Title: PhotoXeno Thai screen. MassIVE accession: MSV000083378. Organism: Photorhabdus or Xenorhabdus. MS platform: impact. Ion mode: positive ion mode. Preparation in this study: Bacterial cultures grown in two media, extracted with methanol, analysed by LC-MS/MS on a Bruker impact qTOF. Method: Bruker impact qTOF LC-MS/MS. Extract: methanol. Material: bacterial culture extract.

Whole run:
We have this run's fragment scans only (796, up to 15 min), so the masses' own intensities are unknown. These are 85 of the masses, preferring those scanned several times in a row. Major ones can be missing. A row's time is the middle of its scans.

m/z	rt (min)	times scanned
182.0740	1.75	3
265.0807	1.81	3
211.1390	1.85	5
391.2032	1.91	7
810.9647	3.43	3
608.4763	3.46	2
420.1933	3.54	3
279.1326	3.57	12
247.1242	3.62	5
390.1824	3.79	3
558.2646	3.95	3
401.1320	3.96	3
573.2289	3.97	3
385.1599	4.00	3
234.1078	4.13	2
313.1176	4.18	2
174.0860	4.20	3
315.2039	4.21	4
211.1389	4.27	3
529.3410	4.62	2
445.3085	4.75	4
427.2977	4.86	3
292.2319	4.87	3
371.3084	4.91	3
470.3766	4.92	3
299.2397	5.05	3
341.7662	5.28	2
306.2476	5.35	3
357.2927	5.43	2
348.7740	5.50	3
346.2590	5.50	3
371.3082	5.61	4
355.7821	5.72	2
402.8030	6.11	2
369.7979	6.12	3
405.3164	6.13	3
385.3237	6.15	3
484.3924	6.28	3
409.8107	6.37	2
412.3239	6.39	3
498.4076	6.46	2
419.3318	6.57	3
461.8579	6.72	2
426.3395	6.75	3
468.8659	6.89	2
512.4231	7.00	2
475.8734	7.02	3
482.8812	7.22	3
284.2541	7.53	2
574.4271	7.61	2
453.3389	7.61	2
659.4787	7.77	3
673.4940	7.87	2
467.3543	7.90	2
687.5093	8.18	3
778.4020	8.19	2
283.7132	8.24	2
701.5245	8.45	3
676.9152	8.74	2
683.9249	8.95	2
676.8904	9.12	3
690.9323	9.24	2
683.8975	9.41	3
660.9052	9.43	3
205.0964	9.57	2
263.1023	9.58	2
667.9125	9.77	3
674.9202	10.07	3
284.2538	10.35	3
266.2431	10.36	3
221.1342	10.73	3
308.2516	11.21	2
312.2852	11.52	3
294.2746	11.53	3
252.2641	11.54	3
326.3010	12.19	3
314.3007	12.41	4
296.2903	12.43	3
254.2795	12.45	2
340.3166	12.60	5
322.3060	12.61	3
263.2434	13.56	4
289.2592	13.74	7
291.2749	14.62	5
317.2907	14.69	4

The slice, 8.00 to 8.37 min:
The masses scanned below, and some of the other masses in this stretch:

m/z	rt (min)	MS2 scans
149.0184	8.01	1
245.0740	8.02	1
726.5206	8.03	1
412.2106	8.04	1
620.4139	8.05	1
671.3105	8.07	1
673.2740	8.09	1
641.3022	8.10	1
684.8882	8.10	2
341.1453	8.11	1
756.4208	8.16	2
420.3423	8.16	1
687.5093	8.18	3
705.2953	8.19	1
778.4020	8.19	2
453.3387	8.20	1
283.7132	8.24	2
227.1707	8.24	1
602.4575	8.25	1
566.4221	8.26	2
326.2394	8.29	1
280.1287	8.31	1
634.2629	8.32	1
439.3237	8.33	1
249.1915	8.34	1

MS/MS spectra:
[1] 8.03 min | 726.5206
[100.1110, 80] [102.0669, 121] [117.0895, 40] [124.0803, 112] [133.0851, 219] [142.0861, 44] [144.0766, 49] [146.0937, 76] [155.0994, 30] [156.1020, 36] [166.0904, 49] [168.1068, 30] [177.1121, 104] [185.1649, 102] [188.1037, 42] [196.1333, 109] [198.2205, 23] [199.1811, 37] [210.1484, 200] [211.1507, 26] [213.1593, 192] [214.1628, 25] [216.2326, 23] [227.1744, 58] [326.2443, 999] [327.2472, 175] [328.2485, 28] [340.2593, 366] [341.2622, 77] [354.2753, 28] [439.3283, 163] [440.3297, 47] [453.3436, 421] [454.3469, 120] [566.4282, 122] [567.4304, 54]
C40H68N7O5+; most likely C40H67N7O5 as [M+H]+. No structure assigned.
Annotated peaks:
- 100.1110: C6H14N+
- 142.0861: C7H12NO2+
- 144.0766: C5H10N3O2+
- 185.1649: C10H21N2O+
- 196.1333: C11H18NO2+
- 210.1484: C12H20NO2+
- 213.1593: C11H21N2O2+
- 227.1744: C12H23N2O2+

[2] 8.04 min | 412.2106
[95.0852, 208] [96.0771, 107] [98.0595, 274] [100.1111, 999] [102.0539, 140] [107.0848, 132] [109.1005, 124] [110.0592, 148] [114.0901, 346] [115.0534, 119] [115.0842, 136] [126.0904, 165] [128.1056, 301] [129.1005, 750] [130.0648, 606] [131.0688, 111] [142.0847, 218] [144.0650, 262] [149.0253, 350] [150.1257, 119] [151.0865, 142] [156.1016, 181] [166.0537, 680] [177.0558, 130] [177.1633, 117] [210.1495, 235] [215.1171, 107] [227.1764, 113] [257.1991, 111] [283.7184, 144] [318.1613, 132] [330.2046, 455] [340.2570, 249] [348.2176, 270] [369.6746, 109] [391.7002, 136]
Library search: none. No formula scored well. Fragments with one fitting formula: 115.0842 C5H11N2O+, 102.0539 C4H8NO2+, 100.1111 C6H14N+.

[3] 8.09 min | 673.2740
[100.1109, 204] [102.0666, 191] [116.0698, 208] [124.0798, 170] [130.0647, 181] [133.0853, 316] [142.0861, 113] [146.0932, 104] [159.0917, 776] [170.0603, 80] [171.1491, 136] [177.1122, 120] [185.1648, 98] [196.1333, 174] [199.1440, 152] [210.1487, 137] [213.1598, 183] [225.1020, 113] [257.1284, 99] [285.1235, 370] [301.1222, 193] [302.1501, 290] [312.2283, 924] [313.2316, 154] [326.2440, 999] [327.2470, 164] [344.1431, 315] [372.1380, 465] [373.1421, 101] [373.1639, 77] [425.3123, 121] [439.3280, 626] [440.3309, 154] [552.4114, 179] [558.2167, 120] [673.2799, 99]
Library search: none. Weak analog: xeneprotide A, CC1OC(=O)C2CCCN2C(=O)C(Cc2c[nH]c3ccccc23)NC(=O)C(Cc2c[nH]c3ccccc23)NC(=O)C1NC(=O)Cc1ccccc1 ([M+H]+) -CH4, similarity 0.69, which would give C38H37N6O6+. No formula scored well. Fragments with one fitting formula: 116.0698 C5H10NO2+, 100.1109 C6H14N+.

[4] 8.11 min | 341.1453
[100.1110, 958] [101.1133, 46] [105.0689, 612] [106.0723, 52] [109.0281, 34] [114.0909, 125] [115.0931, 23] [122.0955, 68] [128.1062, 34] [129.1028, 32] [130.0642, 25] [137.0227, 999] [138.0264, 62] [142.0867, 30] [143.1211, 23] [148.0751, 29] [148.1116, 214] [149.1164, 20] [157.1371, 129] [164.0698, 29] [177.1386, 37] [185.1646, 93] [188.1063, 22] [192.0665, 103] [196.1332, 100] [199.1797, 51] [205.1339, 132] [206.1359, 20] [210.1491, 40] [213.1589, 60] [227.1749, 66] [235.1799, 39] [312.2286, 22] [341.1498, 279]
C19H21N2O4+; most likely C19H20N2O4 as [M+H]+. No structure assigned. This scan alone may not settle the call.
Annotated peaks:
- 100.1110: C6H14N+
- 105.0689: C8H9+
- 114.0909: C6H12NO+
- 122.0955: C8H12N+
- 137.0227: C7H5O3+
- 148.1116: C10H14N+ (loss of C9H7NO4)
- 205.1339: C12H17N2O+ (loss of C7H4O3)
- 341.1498: precursor

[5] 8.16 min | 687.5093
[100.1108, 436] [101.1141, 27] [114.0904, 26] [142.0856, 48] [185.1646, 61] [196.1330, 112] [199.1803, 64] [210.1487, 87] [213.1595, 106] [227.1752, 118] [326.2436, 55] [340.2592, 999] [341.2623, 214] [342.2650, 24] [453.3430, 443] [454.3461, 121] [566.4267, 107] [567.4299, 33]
C38H67N6O5+; most likely C38H66N6O5 as [M+H]+. No structure assigned.
Chance of each structure for C38H66N6O5 [M+H]+:
- CC(C)C(NC(=O)C(C(C)C)N(C)C)C(=O)N(C)C(C(=O)N(C)C(C(=O)N(C)C(C(=O)NCCc1ccccc1)C(C)C)C(C)C)C(C)C (in silico) 0.12
- CNC(CC(C)C)C(=O)NC(C(=O)N(C)C(C(=O)N(C)C(C(=O)N(C)C(C(=O)NCCc1ccccc1)C(C)C)C(C)C)C(C)C)C(C)C 0.10
- other 0.78
Annotated peaks:
- 100.1108: C6H14N+
- 142.0856: C7H12NO2+
- 185.1646: C10H21N2O+
- 196.1330: C11H18NO2+
- 199.1803: C11H23N2O+
- 210.1487: C12H20NO2+
- 213.1595: C11H21N2O2+
- 227.1752: C12H23N2O2+

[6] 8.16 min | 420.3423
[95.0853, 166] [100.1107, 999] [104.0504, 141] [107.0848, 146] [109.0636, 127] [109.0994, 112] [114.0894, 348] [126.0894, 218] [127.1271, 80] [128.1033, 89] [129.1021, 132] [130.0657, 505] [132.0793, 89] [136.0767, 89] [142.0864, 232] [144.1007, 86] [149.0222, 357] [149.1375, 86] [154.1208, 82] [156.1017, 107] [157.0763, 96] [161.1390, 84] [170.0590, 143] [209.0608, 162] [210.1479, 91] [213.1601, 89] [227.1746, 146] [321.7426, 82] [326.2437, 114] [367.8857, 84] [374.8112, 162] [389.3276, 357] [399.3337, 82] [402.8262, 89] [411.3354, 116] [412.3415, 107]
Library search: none. No formula scored well. Fragments with one fitting formula: 161.1390 C6H17N4O+, 149.1375 C5H17N4O+, 100.1107 C6H14N+.

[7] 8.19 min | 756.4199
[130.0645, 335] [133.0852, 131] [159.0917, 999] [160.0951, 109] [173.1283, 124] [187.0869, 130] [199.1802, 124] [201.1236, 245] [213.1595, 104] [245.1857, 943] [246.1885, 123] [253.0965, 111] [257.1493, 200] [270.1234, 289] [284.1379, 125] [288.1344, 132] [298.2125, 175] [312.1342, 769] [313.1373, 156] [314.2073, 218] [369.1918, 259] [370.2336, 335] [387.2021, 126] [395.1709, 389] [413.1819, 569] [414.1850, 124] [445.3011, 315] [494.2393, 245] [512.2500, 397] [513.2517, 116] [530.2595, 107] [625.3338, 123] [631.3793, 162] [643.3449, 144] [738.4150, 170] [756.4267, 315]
[M+H]+ of C38H57N7O9; a weak lead is CCC(C)C1NC(=O)C(C(C)C)NC(=O)C(C(C)O)NC(=O)C(Cc2c[nH]c3ccccc23)NC(=O)C(NC(C)=O)C(C)OC(=O)C(CC(C)C)NC1=O or something close to it.
Chance of each structure for C38H57N7O9 [M+H]+:
- CCC(C)C1NC(=O)C(C(C)C)NC(=O)C(C(C)O)NC(=O)C(Cc2c[nH]c3ccccc23)NC(=O)C(NC(C)=O)C(C)OC(=O)C(CC(C)C)NC1=O 0.38
- other 0.62
Annotated peaks:
- 130.0645: C9H8N+
- 159.0917: C10H11N2+
- 173.1283: C8H17N2O2+
- 187.0869: C11H11N2O+
- 199.1802: C11H23N2O+
- 201.1236: C9H17N2O3+
- 213.1595: C11H21N2O2+
- 253.0965: C15H13N2O2+
- 284.1379: C16H18N3O2+
- 512.2500: C26H34N5O6+
- 738.4150: C38H56N7O8+ (loss of H2O)
- 756.4267: precursor

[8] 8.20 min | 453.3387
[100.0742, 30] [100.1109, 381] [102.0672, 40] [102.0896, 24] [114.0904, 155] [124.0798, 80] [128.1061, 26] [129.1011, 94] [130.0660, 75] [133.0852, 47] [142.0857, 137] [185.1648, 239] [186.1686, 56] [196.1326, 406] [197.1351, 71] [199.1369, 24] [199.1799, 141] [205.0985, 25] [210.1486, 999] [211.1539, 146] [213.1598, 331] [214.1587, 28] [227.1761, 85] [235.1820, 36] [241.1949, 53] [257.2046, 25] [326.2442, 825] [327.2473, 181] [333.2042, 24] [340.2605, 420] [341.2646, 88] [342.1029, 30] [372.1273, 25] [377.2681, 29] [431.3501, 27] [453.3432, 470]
Ion formula probably C24H45N4O4+.
Annotated peaks:
- 100.1109: C6H14N+
- 114.0904: C6H12NO+
- 130.0660: C9H8N+
- 142.0857: C7H12NO2+
- 185.1648: C10H21N2O+
- 196.1326: C11H18NO2+
- 199.1799: C11H23N2O+
- 210.1486: C12H20NO2+
- 213.1598: C11H21N2O2+
- 241.1949: C18H25+
- 453.3432: precursor

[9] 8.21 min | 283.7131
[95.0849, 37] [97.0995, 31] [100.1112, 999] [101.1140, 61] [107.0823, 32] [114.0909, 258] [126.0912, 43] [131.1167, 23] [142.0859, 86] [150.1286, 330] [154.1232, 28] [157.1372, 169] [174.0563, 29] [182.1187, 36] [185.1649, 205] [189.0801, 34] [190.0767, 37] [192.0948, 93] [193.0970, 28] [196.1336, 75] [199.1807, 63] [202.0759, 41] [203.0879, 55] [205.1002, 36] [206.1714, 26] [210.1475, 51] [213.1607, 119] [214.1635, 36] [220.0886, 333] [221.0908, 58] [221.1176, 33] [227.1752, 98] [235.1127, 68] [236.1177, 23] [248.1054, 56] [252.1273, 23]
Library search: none. No formula scored well.

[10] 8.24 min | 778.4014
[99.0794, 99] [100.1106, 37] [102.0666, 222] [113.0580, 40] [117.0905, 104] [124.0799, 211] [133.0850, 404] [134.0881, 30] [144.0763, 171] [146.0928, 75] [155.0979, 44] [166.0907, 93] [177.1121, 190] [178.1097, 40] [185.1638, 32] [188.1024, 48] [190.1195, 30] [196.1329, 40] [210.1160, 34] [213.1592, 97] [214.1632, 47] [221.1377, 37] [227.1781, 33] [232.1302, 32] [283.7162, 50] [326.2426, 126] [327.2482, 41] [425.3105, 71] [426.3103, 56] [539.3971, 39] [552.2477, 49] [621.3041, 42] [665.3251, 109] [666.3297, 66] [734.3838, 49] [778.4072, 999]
Elutes with scan 7, and together they fit one molecule, C38H57N7O9, as [M+H]+ there and [M+Na]+ here. So this ion is probably C38H57N7NaO9+.
Annotated peaks:
- 99.0794: C6H11O+
- 100.1106: C6H14N+
- 102.0666: C3H8N3O+
- 117.0905: C6H13O2+
- 185.1638: C10H21N2O+
- 196.1329: C11H18NO2+
- 210.1160: C5H16N5O4+
- 778.4072: precursor

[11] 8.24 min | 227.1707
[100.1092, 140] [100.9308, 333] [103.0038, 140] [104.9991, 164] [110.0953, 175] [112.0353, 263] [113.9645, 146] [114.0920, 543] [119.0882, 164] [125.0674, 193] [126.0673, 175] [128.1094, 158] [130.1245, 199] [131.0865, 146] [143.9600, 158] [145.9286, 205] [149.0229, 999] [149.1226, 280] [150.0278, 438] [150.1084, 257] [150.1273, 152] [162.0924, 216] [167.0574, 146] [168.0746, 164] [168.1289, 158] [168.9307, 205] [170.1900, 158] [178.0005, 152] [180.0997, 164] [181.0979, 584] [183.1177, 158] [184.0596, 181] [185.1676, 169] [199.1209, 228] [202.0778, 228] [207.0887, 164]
The ion at 114.0920 would be the monomer if this is a proton-bound dimer. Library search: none. No formula scored well. Losses from the precursor: C6H6 to 149.1226.

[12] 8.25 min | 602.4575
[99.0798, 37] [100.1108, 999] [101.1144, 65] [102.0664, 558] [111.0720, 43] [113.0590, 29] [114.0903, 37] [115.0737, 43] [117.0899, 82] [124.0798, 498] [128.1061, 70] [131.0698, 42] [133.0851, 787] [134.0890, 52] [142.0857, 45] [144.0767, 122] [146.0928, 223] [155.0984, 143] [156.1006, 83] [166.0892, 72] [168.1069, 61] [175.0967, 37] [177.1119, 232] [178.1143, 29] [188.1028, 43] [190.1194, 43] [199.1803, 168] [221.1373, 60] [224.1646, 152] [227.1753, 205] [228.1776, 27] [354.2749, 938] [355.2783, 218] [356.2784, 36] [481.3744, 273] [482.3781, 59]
C34H60N5O4+; most likely C34H59N5O4 as [M+H]+. No structure assigned.
Chance of each structure for C34H59N5O4 [M+H]+:
- CC(C)CC(N)C(=O)NC(CC(C)C)C(=O)N(C)C(CC(C)C)C(=O)N(C)C(CC(C)C)C(=O)NCCc1ccccc1 0.15
- other 0.85
Annotated peaks:
- 100.1108: C6H14N+
- 102.0664: C3H8N3O+
- 115.0737: C6H11O2+
- 117.0899: C6H13O2+
- 128.1061: C7H14NO+
- 131.0698: C6H11O3+
- 142.0857: C7H12NO2+
- 144.0767: C5H10N3O2+
- 156.1006: C8H14NO2+
- 188.1028: C7H14N3O3+
- 199.1803: C11H23N2O+
- 224.1646: C13H22NO2+
- 227.1753: C12H23N2O2+

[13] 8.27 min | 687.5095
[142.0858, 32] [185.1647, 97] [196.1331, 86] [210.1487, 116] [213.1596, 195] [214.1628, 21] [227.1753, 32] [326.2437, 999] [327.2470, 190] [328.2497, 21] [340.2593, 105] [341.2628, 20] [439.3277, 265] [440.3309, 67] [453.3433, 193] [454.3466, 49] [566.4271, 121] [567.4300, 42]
C38H67N6O5+; most likely C38H66N6O5 as [M+H]+. No structure assigned.
Chance of each structure for C38H66N6O5 [M+H]+:
- CNC(C(=O)NC(C(=O)N(C)C(C(=O)N(C)C(C(=O)N(C)C(CC(C)C)C(=O)NCCc1ccccc1)C(C)C)C(C)C)C(C)C)C(C)C (in silico) 0.08
- CNC(CC(C)C)C(=O)N(C)C(C(=O)NC(C(=O)N(C)C(C(=O)N(C)C(C(=O)NCCc1ccccc1)C(C)C)C(C)C)C(C)C)C(C)C 0.05
- CNC(CC(C)C)C(=O)NC(C(=O)N(C)C(C(=O)N(C)C(C(=O)N(C)C(C(=O)NCCc1ccccc1)C(C)C)C(C)C)C(C)C)C(C)C 0.05
- other 0.82
Annotated peaks:
- 185.1647: C10H21N2O+
- 196.1331: C11H18NO2+
- 210.1487: C12H20NO2+
- 213.1596: C11H21N2O2+

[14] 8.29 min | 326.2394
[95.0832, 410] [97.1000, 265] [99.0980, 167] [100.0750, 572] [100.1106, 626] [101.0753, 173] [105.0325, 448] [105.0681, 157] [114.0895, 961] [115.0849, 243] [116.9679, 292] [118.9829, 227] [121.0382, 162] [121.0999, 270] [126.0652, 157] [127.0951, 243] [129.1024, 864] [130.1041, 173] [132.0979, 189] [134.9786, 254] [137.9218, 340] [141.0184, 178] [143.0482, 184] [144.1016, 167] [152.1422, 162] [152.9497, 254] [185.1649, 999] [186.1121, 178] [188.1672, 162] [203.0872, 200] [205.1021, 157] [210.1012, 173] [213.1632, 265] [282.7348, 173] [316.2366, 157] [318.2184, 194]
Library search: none. No formula scored well. Fragments with one fitting formula: 115.0849 C5H11N2O+, 100.1106 C6H14N+, 97.1000 C7H13+.

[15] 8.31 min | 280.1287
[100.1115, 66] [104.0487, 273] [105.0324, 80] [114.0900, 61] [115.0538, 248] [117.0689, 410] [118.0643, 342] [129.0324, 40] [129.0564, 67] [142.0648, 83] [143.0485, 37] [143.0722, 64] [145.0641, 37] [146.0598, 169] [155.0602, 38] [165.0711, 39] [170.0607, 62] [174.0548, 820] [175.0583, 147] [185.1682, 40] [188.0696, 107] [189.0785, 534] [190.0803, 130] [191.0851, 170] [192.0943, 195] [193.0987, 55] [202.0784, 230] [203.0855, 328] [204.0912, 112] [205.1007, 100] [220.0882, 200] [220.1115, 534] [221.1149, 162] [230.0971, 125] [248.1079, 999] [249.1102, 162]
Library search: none. Tentative formulas, best first: C18H18NO2+, score 0.25. Fragments with one fitting formula: 100.1115 C6H14N+.

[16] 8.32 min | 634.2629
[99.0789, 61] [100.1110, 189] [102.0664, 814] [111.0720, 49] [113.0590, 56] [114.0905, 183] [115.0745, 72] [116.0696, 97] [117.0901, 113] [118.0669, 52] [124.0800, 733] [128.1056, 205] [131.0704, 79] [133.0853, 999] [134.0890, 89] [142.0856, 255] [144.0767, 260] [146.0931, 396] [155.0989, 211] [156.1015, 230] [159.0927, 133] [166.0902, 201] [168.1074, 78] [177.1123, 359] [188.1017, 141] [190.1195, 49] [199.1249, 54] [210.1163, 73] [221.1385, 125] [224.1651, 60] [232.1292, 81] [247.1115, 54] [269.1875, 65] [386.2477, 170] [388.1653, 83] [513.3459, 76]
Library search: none. No formula scored well. Fragments with one fitting formula: 116.0696 C5H10NO2+, 100.1110 C6H14N+.

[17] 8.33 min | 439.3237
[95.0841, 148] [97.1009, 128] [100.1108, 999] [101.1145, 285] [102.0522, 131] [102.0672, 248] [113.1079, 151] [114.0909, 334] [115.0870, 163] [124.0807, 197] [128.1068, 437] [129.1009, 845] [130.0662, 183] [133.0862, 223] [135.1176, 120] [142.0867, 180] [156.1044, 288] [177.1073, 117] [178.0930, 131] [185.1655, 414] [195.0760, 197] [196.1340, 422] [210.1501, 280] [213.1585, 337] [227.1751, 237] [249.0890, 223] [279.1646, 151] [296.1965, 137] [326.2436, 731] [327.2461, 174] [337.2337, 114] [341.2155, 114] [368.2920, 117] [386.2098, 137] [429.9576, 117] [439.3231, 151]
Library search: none. No formula scored well. Fragments with one fitting formula: 135.1176 C10H15+, 115.0870 C5H11N2O+, 113.1079 C6H13N2+, 100.1108 C6H14N+, 97.1009 C7H13+.

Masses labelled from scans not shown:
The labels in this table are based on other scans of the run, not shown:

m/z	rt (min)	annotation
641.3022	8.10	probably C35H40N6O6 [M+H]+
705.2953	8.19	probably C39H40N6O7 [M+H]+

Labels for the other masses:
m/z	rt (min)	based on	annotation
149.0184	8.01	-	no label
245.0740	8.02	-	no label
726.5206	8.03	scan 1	probably C40H67N7O5 [M+H]+
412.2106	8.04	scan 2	no label
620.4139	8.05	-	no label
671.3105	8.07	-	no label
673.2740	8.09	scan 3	no label
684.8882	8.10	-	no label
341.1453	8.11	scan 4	probably C19H20N2O4 [M+H]+
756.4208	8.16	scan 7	tentatively CCC(C)C1NC(=O)C(C(C)C)NC(=O)C(C(C)O)NC(=O)C(Cc2c[nH]c3ccccc23)NC(=O)C(NC(C)=O)C(C)OC(=O)C(CC(C)C)NC1=O or an isomer, C38H57N7O9 [M+H]+
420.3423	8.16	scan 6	no label
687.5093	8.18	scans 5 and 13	probably C38H66N6O5 [M+H]+
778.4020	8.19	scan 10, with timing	probably [M+Na]+ of the molecule that gives 756.4208 (C38H57N7O9)
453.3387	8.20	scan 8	tentatively C24H45N4O4+
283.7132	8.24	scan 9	no label
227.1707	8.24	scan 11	no label
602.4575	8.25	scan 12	probably C34H59N5O4 [M+H]+
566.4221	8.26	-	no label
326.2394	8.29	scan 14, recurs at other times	no label (perhaps background, or a peak's tail)
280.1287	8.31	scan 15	no label
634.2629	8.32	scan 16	no label
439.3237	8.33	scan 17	no label
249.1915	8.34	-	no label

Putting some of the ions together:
- At 8.16 min, 2 masses probably come from one molecule, tentatively CCC(C)C1NC(=O)C(C(C)C)NC(=O)C(C(C)O)NC(=O)C(Cc2c[nH]c3ccccc23)NC(=O)C(NC(C)=O)C(C)OC(=O)C(CC(C)C)NC1=O or an isomer (C38H57N7O9): 756.4208 [M+H]+ and 778.4020 [M+Na]+.